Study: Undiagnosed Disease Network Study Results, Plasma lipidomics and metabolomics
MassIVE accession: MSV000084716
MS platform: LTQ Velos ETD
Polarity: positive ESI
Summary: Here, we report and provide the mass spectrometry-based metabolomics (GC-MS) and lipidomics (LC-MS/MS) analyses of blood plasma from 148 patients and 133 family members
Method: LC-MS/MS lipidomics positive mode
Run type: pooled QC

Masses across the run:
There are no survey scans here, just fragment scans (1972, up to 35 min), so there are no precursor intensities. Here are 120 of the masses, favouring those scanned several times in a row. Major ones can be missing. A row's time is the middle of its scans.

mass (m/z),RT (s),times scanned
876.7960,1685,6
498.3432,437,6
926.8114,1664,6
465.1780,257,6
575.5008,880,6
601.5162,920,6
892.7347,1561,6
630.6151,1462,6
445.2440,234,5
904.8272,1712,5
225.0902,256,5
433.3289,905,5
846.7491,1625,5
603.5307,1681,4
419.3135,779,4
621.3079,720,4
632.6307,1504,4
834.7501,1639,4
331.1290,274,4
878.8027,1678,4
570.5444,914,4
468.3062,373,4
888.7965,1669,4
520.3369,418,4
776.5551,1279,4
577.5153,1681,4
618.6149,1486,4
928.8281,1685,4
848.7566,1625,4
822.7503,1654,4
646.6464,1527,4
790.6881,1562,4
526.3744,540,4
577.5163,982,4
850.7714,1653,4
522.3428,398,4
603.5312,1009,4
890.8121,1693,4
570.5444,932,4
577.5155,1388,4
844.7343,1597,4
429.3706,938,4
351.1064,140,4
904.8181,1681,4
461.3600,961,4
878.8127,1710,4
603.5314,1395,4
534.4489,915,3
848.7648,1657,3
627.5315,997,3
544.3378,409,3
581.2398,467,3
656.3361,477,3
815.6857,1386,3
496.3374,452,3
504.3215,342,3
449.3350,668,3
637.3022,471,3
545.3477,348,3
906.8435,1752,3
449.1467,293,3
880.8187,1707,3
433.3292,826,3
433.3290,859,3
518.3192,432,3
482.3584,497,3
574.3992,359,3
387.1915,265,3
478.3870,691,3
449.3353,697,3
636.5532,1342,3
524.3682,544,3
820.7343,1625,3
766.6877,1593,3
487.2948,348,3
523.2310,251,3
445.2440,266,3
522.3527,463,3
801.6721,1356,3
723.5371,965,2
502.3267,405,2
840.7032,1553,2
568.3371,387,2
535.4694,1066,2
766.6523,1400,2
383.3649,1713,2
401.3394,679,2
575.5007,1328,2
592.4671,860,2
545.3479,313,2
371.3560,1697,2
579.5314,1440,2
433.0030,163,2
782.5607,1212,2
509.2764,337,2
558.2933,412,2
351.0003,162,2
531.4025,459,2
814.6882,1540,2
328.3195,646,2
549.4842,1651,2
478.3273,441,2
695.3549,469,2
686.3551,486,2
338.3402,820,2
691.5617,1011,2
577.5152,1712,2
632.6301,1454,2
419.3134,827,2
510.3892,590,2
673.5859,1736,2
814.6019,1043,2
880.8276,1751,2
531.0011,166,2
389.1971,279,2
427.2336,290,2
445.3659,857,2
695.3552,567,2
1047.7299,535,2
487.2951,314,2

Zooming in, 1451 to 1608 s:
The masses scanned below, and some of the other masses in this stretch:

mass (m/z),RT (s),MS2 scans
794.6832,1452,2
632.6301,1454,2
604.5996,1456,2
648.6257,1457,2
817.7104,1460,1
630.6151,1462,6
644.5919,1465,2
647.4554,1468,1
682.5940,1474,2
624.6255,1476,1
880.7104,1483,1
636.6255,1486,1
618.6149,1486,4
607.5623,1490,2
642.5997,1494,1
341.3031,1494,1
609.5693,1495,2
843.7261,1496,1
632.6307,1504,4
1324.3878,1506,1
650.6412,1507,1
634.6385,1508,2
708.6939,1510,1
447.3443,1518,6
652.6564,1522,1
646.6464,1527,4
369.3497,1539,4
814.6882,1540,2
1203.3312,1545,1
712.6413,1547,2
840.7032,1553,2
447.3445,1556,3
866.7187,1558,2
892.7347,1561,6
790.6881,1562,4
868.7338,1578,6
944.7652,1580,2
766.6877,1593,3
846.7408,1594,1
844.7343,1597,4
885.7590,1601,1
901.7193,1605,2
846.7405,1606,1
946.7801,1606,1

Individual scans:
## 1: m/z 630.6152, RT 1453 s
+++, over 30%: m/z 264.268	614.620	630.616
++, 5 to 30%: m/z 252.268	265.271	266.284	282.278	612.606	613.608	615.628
[M+H-H2O]+ of Cer 18:1;O2/24:1, C42H81NO3 (rule-based lipid annotation).
Peak formulas, by exact mass: m/z 252.268 C17H34N+; m/z 264.268 C18H34N+; m/z 266.284 C18H36N+; m/z 282.278 C18H36NO+; m/z 612.606 C42H78NO+; m/z 630.616 precursor

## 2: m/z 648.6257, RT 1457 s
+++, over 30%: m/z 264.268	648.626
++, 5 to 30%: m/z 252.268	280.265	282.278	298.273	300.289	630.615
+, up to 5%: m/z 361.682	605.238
Level 3: Cer 18:1;O2/24:1 | C42H81NO3 | [M+H]+.
Peak formulas, by exact mass: m/z 252.268 C17H34N+; m/z 264.268 C18H34N+; m/z 282.278 C18H36NO+; m/z 298.273 C18H36NO2+; m/z 300.289 C18H38NO2+; m/z 630.615 C42H80NO2+; m/z 648.626 precursor

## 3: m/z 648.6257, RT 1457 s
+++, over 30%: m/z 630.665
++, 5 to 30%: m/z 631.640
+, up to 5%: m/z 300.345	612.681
Ion formula C42H82NO3+; adduct and structure open. This scan alone may not settle the call. Some main peaks are unassigned, so the spectrum may be mixed.

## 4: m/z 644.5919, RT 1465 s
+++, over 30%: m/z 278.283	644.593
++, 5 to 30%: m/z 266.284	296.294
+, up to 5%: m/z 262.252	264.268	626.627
A weak lead: Cer 40:1;O2, C40H79NO3, [M+Na]+. Another ion of the same compound would help confirm this.
Peak formulas, by exact mass: m/z 262.252 C18H32N+; m/z 264.268 C18H34N+; m/z 266.284 C18H36N+; m/z 278.283 C19H36N+; m/z 296.294 C19H38NO+; m/z 644.593 precursor

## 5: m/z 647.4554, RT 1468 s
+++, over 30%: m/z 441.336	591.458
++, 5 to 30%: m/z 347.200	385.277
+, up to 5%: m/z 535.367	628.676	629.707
Ion formula C42H64O3P+; adduct and structure open. This scan alone may not settle the call.

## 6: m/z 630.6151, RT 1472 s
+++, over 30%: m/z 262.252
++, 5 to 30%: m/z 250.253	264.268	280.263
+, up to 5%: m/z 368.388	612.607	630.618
Ion formula C42H80NO2+; adduct and structure open.
Peak formulas, by exact mass: m/z 250.253 C17H32N+; m/z 262.252 C18H32N+; m/z 264.268 C18H34N+; m/z 280.263 C18H34NO+; m/z 630.618 precursor

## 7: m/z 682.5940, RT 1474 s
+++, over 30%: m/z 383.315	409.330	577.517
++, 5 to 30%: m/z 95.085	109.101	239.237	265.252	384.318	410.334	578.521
Likely formula C41H76O6 ([M+NH4]+, ion C41H80NO6+).
Peak formulas, by exact mass: m/z 95.085 C7H11+; m/z 109.101 C8H13+; m/z 239.237 C16H31O+; m/z 265.252 C18H33O+; m/z 383.315 C23H43O4+; m/z 409.330 C25H45O4+; m/z 577.517 C37H69O4+

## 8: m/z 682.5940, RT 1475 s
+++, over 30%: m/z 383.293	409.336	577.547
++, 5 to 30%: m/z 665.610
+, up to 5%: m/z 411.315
Tentative composition C41H80NO6+. This scan alone may not settle the call.

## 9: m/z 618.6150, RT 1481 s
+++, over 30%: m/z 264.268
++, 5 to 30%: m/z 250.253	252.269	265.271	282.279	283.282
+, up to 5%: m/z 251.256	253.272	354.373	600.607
The fragments point to ceramide: Cer 18:1;O2/23:0, C41H81NO3, [M+H-H2O]+. Double-bond positions are not determined.
Peak formulas, by exact mass: m/z 250.253 C17H32N+; m/z 252.269 C17H34N+; m/z 264.268 C18H34N+; m/z 282.279 C18H36NO+; m/z 354.373 C23H48NO+

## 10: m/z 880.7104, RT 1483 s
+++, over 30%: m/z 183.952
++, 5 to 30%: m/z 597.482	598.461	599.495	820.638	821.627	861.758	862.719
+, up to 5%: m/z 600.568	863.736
Tentative composition C52H99NO7P+. This scan alone may not settle the call.

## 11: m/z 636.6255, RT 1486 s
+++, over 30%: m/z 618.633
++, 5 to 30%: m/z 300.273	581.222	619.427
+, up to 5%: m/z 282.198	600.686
Tentative composition C41H82NO3+. Some main peaks are unassigned, so the spectrum may be mixed.

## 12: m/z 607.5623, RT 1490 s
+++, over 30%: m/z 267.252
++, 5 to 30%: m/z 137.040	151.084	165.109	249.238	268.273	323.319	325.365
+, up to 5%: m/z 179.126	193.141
Ion formula C39H75O4+; adduct and structure open. This scan alone may not settle the call.

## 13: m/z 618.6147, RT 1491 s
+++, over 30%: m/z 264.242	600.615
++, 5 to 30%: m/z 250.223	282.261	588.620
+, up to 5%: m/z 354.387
Ion formula C41H80NO2+; adduct and structure open. This scan alone may not settle the call. Some main peaks are unassigned, so the spectrum may be mixed.

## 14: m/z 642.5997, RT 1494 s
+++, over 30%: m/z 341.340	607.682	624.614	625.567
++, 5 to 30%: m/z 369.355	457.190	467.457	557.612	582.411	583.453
Tentative composition C39H80NO5+.

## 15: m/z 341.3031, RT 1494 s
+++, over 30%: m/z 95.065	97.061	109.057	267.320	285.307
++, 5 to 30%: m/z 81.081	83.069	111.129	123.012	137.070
Tentative composition C21H41O3+. This scan alone may not settle the call. Some main peaks are unassigned, so the spectrum may be mixed.

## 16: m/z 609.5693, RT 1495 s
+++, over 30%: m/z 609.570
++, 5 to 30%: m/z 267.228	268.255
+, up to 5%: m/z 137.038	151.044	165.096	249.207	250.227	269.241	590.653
Tentative composition C39H75O4+. The selected precursor is its M+2 isotope peak.

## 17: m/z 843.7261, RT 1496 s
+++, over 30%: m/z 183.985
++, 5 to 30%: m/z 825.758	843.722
Tentative composition C49H100N2O6P+. This scan alone may not settle the call. Some main peaks are unassigned, so the spectrum may be mixed.

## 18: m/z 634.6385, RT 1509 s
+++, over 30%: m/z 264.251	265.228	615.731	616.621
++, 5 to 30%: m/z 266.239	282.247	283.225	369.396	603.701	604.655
Tentative composition C42H82NO2+. The selected precursor is its M+2 isotope peak.

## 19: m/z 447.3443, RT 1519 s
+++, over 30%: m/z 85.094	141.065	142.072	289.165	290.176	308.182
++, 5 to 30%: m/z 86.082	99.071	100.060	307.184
Tentative composition C28H47O4+. This scan alone may not settle the call. Some main peaks are unassigned, so the spectrum may be mixed.

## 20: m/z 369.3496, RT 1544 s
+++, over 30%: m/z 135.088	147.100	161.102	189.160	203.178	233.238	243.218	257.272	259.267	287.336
Tentative composition C27H45+. This scan alone may not settle the call. Some main peaks are unassigned, so the spectrum may be mixed.

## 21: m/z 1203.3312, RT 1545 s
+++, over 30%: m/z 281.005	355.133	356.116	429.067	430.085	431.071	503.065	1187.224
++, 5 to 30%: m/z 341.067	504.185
Likely siloxane background ion. This scan alone may not settle the call.

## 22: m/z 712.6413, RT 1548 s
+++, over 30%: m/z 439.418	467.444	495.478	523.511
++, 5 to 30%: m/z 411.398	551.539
Ion formula C43H86NO6+; adduct and structure open. This scan alone may not settle the call.

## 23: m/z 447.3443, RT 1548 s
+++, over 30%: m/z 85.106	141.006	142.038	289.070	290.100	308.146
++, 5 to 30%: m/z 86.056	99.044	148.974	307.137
Tentative composition C28H47O4+. This scan alone may not settle the call. Some main peaks are unassigned, so the spectrum may be mixed.

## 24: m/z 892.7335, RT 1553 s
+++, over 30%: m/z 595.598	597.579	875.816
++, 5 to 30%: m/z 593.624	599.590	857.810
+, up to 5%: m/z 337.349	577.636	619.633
Tentative composition C57H98NO6+. This scan alone may not settle the call.

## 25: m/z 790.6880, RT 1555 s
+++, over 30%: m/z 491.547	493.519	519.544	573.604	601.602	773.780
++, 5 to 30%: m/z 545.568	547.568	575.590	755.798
Ion formula C49H92NO6+; adduct and structure open. This scan alone may not settle the call.

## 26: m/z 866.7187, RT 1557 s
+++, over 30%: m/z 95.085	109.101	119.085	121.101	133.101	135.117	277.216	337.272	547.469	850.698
Ion formula C55H96NO6+; adduct and structure open. Class: Glycerolipids.
Peak formulas, by exact mass: m/z 95.085 C7H11+; m/z 109.101 C8H13+; m/z 119.085 C9H11+; m/z 121.101 C9H13+; m/z 133.101 C10H13+; m/z 135.117 C10H15+; m/z 277.216 C18H29O2+; m/z 337.272 C21H37O3+; m/z 547.469 C35H63O4+

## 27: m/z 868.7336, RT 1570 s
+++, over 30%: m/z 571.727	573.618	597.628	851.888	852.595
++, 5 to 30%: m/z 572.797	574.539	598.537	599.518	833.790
Ion formula C55H98NO6+; adduct and structure open. This scan alone may not settle the call.

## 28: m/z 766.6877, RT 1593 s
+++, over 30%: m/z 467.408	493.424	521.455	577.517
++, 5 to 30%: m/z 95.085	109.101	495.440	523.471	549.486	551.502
Lipid: TG 44:1 (C47H88O6, [M+NH4]+). Sum composition; the individual chains are not resolved.
Peak formulas, by exact mass: m/z 95.085 C7H11+; m/z 109.101 C8H13+; m/z 467.408 C29H55O4+; m/z 493.424 C31H57O4+; m/z 495.440 C31H59O4+; m/z 521.455 C33H61O4+; m/z 523.471 C33H63O4+; m/z 549.486 C35H65O4+; m/z 551.502 C35H67O4+; m/z 577.517 C37H69O4+

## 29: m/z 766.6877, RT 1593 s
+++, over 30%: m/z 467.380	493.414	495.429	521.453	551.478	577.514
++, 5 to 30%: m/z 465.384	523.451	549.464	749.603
Ion formula C47H92NO6+; adduct and structure open. This scan alone may not settle the call.

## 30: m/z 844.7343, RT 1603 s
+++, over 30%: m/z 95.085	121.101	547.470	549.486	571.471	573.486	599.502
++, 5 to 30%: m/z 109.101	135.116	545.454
triacylglycerol; TG 50:4; C53H94O6; [M+NH4]+.
Peak formulas, by exact mass: m/z 95.085 C7H11+; m/z 109.101 C8H13+; m/z 121.101 C9H13+; m/z 135.116 C10H15+; m/z 545.454 C35H61O4+; m/z 547.470 C35H63O4+; m/z 549.486 C35H65O4+; m/z 571.471 C37H63O4+; m/z 573.486 C37H65O4+; m/z 599.502 C39H67O4+

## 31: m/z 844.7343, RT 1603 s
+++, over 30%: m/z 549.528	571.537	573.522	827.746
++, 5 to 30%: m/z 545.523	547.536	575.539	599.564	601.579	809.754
Tentative composition C53H98NO6+.

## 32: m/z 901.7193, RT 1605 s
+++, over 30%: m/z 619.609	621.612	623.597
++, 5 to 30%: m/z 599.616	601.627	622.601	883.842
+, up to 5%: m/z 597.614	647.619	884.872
Ion formula C57H98NaO6+; adduct and structure open. This scan alone may not settle the call.

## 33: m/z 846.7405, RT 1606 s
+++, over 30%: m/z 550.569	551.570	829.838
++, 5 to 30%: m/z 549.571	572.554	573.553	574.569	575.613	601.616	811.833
Tentative composition C53H98NO6+. The selected precursor is its M+2 isotope peak.

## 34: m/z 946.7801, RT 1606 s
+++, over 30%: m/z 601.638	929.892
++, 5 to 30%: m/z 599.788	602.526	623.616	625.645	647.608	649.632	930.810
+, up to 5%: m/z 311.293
Tentative composition C61H104NO6+.

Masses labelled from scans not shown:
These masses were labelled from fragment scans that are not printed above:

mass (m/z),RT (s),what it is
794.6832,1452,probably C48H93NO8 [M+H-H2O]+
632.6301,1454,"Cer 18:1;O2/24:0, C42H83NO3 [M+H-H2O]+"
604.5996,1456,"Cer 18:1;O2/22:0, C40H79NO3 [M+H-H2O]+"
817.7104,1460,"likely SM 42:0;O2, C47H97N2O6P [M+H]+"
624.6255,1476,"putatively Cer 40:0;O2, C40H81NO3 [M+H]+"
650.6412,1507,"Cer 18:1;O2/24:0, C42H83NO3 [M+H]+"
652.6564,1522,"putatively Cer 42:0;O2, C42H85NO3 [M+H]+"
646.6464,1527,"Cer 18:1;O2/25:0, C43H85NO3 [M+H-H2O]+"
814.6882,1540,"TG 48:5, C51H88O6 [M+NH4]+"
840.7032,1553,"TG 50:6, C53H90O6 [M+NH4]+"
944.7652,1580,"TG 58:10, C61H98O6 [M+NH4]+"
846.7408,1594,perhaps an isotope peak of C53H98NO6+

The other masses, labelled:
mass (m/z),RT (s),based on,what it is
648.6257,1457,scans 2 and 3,"Cer 18:1;O2/24:1, C42H81NO3 [M+H]+"
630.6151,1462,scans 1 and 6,"Cer 18:1;O2/24:1, C42H81NO3 [M+H-H2O]+"
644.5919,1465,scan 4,"tentatively Cer 40:1;O2, C40H79NO3 [M+Na]+"
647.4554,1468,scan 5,probably C42H64O3P+
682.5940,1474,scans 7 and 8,probably C41H76O6 [M+NH4]+
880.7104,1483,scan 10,tentatively C52H99NO7P+
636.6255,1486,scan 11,tentatively C41H82NO3+ (the spectrum may be mixed)
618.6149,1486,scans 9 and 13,"Cer 18:1;O2/23:0, C41H81NO3 [M+H-H2O]+"
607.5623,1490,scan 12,probably C39H75O4+
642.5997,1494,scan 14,tentatively C39H80NO5+
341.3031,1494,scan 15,tentatively C21H41O3+ (the spectrum may be mixed)
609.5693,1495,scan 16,perhaps an isotope peak of C39H75O4+
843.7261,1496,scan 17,tentatively C49H100N2O6P+ (the spectrum may be mixed)
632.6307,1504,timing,probably [M+H-H2O]+ of the molecule that gives 650.6412 (Cer 18:1;O2/24:0)
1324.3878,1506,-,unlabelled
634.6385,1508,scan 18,perhaps an isotope peak of C42H82NO2+
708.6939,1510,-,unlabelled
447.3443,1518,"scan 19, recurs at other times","tentatively C28H47O4+ (the spectrum may be mixed) (perhaps background, or a peak's tail)"
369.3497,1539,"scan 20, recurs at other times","tentatively C27H45+ (the spectrum may be mixed) (perhaps background, or a peak's tail)"
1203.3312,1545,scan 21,probably a siloxane background ion
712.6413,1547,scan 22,probably C43H86NO6+
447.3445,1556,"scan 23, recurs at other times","tentatively C28H47O4+ (the spectrum may be mixed) (perhaps background, or a peak's tail)"
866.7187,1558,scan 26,C55H96NO6+
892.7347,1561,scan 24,tentatively C57H98NO6+
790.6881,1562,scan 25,probably C49H92NO6+
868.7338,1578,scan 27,probably C55H98NO6+
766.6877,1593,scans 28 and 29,"TG 44:1, C47H88O6 [M+NH4]+"
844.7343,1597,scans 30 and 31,"TG 50:4, C53H94O6 [M+NH4]+"
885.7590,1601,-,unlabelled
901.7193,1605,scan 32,probably C57H98NaO6+
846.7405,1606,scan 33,perhaps an isotope peak of C53H98NO6+
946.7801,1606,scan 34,tentatively C61H104NO6+

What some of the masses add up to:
- At 1507 s, 2 masses probably come from one molecule, Cer 18:1;O2/24:0 (C42H83NO3): 650.6412 [M+H]+ and 632.6307 [M+H-H2O]+.